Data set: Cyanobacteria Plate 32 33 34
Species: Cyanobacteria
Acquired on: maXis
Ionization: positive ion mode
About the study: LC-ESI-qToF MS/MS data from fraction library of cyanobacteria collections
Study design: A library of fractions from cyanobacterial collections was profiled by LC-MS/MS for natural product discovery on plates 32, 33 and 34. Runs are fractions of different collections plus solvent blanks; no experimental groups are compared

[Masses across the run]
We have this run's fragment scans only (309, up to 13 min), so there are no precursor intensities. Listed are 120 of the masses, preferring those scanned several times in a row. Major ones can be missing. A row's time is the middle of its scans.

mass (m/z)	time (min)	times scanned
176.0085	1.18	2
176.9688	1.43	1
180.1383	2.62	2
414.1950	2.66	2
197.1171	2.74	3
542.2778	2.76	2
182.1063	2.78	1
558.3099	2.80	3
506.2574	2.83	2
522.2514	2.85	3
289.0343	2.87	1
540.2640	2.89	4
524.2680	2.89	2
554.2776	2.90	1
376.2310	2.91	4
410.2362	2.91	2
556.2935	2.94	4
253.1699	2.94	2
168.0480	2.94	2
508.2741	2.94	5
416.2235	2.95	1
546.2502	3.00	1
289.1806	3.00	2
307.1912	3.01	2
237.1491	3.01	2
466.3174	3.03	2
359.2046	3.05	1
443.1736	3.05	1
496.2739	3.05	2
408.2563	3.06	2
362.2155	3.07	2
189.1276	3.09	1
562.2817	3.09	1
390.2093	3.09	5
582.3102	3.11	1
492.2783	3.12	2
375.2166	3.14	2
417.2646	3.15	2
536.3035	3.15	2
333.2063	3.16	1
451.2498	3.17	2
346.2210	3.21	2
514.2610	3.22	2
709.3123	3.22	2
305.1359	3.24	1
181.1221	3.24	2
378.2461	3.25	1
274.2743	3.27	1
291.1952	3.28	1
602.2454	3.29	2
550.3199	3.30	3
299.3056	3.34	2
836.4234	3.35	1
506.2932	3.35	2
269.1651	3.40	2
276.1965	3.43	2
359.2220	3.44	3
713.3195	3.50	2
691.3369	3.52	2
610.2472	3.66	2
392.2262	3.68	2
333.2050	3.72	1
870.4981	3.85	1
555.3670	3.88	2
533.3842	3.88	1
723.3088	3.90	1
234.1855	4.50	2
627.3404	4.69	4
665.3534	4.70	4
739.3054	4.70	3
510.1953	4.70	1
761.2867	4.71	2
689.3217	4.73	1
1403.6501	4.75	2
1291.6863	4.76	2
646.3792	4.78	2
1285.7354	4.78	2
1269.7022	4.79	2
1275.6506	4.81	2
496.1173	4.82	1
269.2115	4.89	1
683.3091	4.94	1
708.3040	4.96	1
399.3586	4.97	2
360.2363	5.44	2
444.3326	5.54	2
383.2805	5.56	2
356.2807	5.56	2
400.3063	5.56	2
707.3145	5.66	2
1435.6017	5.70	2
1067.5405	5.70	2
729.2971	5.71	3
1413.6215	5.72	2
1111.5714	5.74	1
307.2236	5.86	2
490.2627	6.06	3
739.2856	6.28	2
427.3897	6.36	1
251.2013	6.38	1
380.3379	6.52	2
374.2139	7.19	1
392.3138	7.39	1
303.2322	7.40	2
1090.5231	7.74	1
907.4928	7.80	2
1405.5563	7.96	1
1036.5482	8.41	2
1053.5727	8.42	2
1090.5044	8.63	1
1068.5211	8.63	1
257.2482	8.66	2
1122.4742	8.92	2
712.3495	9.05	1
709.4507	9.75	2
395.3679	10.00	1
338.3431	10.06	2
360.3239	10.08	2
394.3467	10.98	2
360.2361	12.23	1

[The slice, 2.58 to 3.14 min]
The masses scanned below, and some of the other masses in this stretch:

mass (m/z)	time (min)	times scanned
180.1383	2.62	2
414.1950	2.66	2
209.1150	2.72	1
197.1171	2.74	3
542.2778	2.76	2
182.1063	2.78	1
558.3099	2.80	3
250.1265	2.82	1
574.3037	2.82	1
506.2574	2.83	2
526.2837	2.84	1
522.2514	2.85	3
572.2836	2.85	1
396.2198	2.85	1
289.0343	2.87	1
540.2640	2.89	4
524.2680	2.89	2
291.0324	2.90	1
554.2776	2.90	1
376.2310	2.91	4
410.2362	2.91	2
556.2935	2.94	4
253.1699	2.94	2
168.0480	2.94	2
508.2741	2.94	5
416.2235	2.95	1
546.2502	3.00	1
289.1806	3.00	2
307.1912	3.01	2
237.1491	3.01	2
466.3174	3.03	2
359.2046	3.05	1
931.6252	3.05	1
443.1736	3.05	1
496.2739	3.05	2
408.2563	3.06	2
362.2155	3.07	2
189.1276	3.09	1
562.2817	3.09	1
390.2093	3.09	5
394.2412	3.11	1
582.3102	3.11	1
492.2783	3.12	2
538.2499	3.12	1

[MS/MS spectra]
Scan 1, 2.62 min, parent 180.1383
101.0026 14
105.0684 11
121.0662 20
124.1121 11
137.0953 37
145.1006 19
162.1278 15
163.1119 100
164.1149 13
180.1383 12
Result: Composition C11H18NO+; not identified further. Estimated probability 1.00.
Peaks:
- 180.1383: precursor
- 163.1119: C11H15O+ (loss of NH3)
- 162.1278: C11H16N+ (loss of H2O)
- 145.1006: C11H13+ (loss of H2O + NH3)
- 137.0953: C9H13O+ (loss of C2H5N)
- 124.1121: C8H14N+ (loss of C3H4O)

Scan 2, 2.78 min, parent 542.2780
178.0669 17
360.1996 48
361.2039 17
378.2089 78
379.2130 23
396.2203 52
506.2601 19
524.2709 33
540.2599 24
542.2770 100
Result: Neutral losses: C6H10O4 to 396.2203.

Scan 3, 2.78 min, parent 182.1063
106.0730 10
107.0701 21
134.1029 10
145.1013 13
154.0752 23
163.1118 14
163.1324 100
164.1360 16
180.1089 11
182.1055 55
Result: Neutral losses: C2H4 to 154.0752. Low-mass fragments fit 145.1013 C11H13+.

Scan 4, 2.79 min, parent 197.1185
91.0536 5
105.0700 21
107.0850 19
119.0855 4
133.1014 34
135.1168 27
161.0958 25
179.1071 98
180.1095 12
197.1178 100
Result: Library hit: Loliolide; C11H16O3; [M+H]+; C1(C)(C)CC(O)CC2(C)OC(=O)C=C12.
Peaks:
- 197.1178: precursor
- 179.1071: C11H15O2+ (loss of H2O)
- 161.0958: C11H13O+ (loss of 2 H2O)
- 135.1168: C10H15+ (loss of CH2O3)
- 133.1014: C10H13+ (loss of CH2O2 + H2O)
- 119.0855: C9H11+ (loss of C2H6O3)
- 107.0850: C8H11+ (loss of C3H6O3)
- 105.0700: C8H9+ (loss of C3H8O3)
- 91.0536: C7H7+

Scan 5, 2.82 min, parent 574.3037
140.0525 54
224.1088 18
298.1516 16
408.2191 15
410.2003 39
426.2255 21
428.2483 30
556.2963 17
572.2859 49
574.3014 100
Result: Formula candidates: C28H48NO9S+ 0.12.

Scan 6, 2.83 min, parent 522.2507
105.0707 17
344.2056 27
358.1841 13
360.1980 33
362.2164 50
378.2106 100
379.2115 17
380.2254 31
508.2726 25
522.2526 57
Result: Formula candidates: C27H40NO7S+ 0.37. Neutral losses: C6H10O5 to 360.1980. Low-mass fragments fit 105.0707 C8H9+.

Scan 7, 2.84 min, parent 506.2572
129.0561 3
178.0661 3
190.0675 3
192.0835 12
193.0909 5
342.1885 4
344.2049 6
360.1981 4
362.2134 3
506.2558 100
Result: Formula candidates: C27H40NO6S+ 0.23. Neutral losses: C6H10O4 to 360.1981, C6H10O5 to 344.2049.

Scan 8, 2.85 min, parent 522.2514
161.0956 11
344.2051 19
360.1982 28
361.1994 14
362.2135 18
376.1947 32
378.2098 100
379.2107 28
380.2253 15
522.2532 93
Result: Formula candidates: C27H40NO7S+ 0.52. Top candidate: [M+H]+ of C27H39NO7S. Assuming C27H40NO7S+: fragments: 380.2253 C21H34NO3S+, 378.2098 C21H32NO3S+, 376.1947 C21H30NO3S+, 360.1982 C21H30NO2S+, 161.0956 C11H13O+. Neutral losses: C6H10O4 to 376.1947, C6H10O5 to 360.1982.

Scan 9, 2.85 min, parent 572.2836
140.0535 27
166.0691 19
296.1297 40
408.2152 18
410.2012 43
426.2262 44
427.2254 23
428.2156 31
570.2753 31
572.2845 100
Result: Neutral losses: C6H10O4 to 426.2262.

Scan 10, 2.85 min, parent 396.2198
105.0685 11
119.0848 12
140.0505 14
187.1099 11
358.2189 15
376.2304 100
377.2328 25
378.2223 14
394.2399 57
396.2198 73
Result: Low-mass fragments fit 140.0505 C10H6N+, 119.0848 C9H11+.

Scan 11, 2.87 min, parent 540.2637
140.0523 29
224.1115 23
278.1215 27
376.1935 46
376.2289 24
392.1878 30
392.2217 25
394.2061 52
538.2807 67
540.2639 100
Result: Neutral losses: C6H10O4 to 394.2061.

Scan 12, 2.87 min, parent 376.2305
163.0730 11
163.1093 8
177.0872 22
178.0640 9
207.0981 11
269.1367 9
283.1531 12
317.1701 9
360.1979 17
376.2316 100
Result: Unassigned.

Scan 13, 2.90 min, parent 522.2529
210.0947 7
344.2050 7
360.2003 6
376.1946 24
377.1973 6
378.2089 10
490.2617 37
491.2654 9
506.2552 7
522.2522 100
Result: Neutral losses: C6H10O4 to 376.1946, C6H10O5 to 360.2003.

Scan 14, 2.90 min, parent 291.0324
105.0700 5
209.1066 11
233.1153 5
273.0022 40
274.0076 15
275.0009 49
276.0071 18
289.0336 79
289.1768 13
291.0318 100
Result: Low-mass fragments fit 105.0700 C8H9+.

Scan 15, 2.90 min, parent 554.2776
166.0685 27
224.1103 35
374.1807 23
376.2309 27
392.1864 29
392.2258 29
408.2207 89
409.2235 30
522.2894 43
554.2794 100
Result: Neutral losses: C6H10O4 to 408.2207, C6H10O5 to 392.2258.

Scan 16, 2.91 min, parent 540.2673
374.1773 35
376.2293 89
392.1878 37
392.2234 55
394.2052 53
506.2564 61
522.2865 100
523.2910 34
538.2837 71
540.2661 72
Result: No annotation.

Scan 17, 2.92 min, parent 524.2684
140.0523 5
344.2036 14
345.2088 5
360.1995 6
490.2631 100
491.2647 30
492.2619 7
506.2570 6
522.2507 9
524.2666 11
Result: Tentative composition C27H42NO7S+. A better scan would help confirm this.

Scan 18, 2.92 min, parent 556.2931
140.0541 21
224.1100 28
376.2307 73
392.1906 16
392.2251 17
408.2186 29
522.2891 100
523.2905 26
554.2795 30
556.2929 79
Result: Neutral losses: C6H12O6 to 376.2307.

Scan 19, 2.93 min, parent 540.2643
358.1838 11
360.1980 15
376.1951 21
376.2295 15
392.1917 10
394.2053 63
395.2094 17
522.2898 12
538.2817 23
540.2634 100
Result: Neutral losses: C6H10O4 to 394.2053, C6H12O6 to 360.1980.

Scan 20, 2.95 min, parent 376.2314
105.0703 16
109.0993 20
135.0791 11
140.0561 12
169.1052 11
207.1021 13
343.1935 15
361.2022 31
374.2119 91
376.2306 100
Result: Low-mass fragments fit 105.0703 C8H9+.

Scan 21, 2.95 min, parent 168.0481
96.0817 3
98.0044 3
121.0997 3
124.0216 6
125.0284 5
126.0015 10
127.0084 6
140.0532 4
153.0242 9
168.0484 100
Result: Composition C8H10NOS+; not identified further. Estimated probability 1.00.
Peaks:
- 168.0484: precursor
- 153.0242: C7H7NOS+•
- 140.0532: C7H10NS+ (loss of CO)
- 127.0084: C5H5NOS+•
- 126.0015: C5H4NOS+ (loss of C3H6)
- 125.0284: C6H7NS+•
- 124.0216: C6H6NS+ (loss of C2H4O)
- 96.0817: C6H10N+ (loss of C2OS)

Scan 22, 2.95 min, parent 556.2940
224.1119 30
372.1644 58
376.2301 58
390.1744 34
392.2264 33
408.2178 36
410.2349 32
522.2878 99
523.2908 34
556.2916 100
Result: Neutral losses: C6H10O4 to 410.2349, C6H12O6 to 376.2301.

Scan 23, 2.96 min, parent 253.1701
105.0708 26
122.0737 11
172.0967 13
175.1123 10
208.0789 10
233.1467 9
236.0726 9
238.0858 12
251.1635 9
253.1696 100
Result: Tentative composition C17H21N2+. A better scan would help confirm this.

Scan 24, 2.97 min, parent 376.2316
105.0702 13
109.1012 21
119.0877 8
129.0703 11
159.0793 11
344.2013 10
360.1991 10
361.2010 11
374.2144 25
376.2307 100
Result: Formula candidates: C16H35NNaO7+ 0.70. Top candidate: [M+Na]+ of C16H35NO7. Assuming C16H35NNaO7+: fragments: 360.1991 C15H31NNaO7+, 159.0793 C11H11O+, 129.0703 C10H9+, 109.1012 C8H13+, 105.0702 C8H9+.

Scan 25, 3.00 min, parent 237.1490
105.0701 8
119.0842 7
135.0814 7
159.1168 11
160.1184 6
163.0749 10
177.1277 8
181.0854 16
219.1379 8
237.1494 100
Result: Composition C14H21O3+; not identified further. Estimated probability 1.00.
Peaks:
- 237.1494: precursor
- 219.1379: C14H19O2+ (loss of H2O)
- 181.0854: C10H13O3+ (loss of C4H8)
- 177.1277: C12H17O+ (loss of C2H4O2)
- 163.0749: C10H11O2+ (loss of C4H10O)
- 159.1168: C12H15+ (loss of C2H6O3)
- 135.0814: C9H11O+
- 105.0701: C8H9+

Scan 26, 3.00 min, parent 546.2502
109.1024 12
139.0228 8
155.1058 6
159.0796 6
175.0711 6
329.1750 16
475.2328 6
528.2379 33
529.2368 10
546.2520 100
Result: Tentative composition C27H41NNaO7S+. This ion alone may not settle the call. Estimated probability 0.69.
Peaks:
- 546.2520: precursor
- 528.2379: C27H39NNaO6S+ (loss of H2O)
- 159.0796: C11H11O+
- 155.1058: C9H15O2+
- 139.0228: C3H7O6+

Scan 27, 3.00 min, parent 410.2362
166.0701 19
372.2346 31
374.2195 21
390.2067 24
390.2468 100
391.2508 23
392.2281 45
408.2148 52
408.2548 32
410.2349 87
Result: Tentative composition C22H36NO4S+. A better scan would help confirm this.

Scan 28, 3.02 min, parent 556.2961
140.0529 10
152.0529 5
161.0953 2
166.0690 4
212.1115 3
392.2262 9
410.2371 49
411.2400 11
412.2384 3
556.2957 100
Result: Formula candidates: C28H46NO8S+ 0.14. Neutral losses: C6H10O4 to 410.2371.

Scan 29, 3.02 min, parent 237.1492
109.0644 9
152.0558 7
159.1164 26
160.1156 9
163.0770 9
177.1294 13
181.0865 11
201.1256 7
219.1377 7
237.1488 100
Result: Ion C14H21O3+, likely [M+H]+ of C14H20O3; structure open. Estimated probability 0.84.
Peaks:
- 237.1488: precursor
- 219.1377: C14H19O2+ (loss of H2O)
- 181.0865: C10H13O3+ (loss of C4H8)
- 159.1164: C12H15+ (loss of C2H6O3)
- 109.0644: C7H9O+

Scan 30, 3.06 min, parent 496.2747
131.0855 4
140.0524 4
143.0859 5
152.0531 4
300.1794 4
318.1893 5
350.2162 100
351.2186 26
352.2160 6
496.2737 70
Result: Formula candidates: C26H42NO6S+ 0.27. Neutral losses: C6H10O4 to 350.2162.

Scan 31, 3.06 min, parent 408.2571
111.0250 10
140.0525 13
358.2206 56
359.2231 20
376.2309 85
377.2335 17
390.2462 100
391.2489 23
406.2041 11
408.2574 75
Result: Tentative composition C23H38NO3S+. This ion alone may not settle the call. Estimated probability 0.54.
Peaks:
- 408.2574: precursor
- 390.2462: C23H36NO2S+ (loss of H2O)
- 376.2309: C22H34NO2S+ (loss of CH4O)
- 358.2206: C22H32NOS+
- 140.0525: C7H10NS+

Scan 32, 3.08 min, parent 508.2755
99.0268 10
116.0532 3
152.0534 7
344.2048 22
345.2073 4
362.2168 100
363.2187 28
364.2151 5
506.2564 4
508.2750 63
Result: Ion C27H42NO6S+, likely [M+H]+ of C27H41NO6S; structure open. Estimated probability 0.75.
Peaks:
- 508.2750: precursor
- 364.2151: C17H34NO5S+
- 362.2168: C21H32NO2S+
- 152.0534: C8H10NS+
- 99.0268: C5H7S+

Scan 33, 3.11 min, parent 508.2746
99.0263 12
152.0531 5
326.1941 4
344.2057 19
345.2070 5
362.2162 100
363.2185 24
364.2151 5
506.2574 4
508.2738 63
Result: Ion C27H42NO6S+, likely [M+H]+ of C27H41NO6S; structure open. Estimated probability 0.75.
Peaks:
- 508.2738: precursor
- 364.2151: C17H34NO5S+
- 362.2162: C21H32NO2S+
- 152.0531: C8H10NS+
- 99.0263: C5H7S+

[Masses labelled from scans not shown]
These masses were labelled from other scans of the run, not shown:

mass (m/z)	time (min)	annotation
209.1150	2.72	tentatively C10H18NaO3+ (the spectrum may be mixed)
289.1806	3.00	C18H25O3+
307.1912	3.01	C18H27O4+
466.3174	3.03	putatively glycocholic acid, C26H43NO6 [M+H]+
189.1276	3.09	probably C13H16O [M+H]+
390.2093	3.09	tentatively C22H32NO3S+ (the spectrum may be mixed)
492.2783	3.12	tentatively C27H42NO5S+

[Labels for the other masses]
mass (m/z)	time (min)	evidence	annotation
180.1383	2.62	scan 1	C11H18NO+
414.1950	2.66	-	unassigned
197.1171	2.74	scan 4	putatively Loliolide, C11H16O3 [M+H]+
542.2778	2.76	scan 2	unassigned
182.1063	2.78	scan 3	unassigned
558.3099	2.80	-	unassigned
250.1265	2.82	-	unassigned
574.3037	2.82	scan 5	unassigned
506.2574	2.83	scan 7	unassigned
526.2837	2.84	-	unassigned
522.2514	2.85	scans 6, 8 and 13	unassigned
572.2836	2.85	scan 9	unassigned
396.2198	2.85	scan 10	unassigned
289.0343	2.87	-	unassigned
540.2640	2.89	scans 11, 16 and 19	unassigned
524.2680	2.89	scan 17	tentatively C27H42NO7S+
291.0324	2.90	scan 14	unassigned
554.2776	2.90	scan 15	unassigned
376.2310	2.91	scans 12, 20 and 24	unassigned
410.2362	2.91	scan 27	tentatively C22H36NO4S+
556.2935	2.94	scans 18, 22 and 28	unassigned
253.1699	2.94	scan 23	tentatively C17H21N2+
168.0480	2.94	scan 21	C8H10NOS+
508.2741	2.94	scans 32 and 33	probably C27H41NO6S [M+H]+
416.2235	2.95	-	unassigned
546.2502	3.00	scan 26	tentatively C27H41NNaO7S+
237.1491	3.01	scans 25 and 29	probably C14H20O3 [M+H]+
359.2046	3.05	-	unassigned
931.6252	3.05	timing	probably [2M+H]+ of the molecule that gives 466.3174 (putatively glycocholic acid)
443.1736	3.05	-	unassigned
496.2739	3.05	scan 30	unassigned
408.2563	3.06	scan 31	tentatively C23H38NO3S+
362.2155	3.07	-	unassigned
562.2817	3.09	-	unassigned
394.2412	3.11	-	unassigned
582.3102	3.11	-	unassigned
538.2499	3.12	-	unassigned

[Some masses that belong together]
- At 3.03 min, 2 masses probably come from one molecule, putatively glycocholic acid (C26H43NO6): 466.3174 [M+H]+ and 931.6252 [2M+H]+.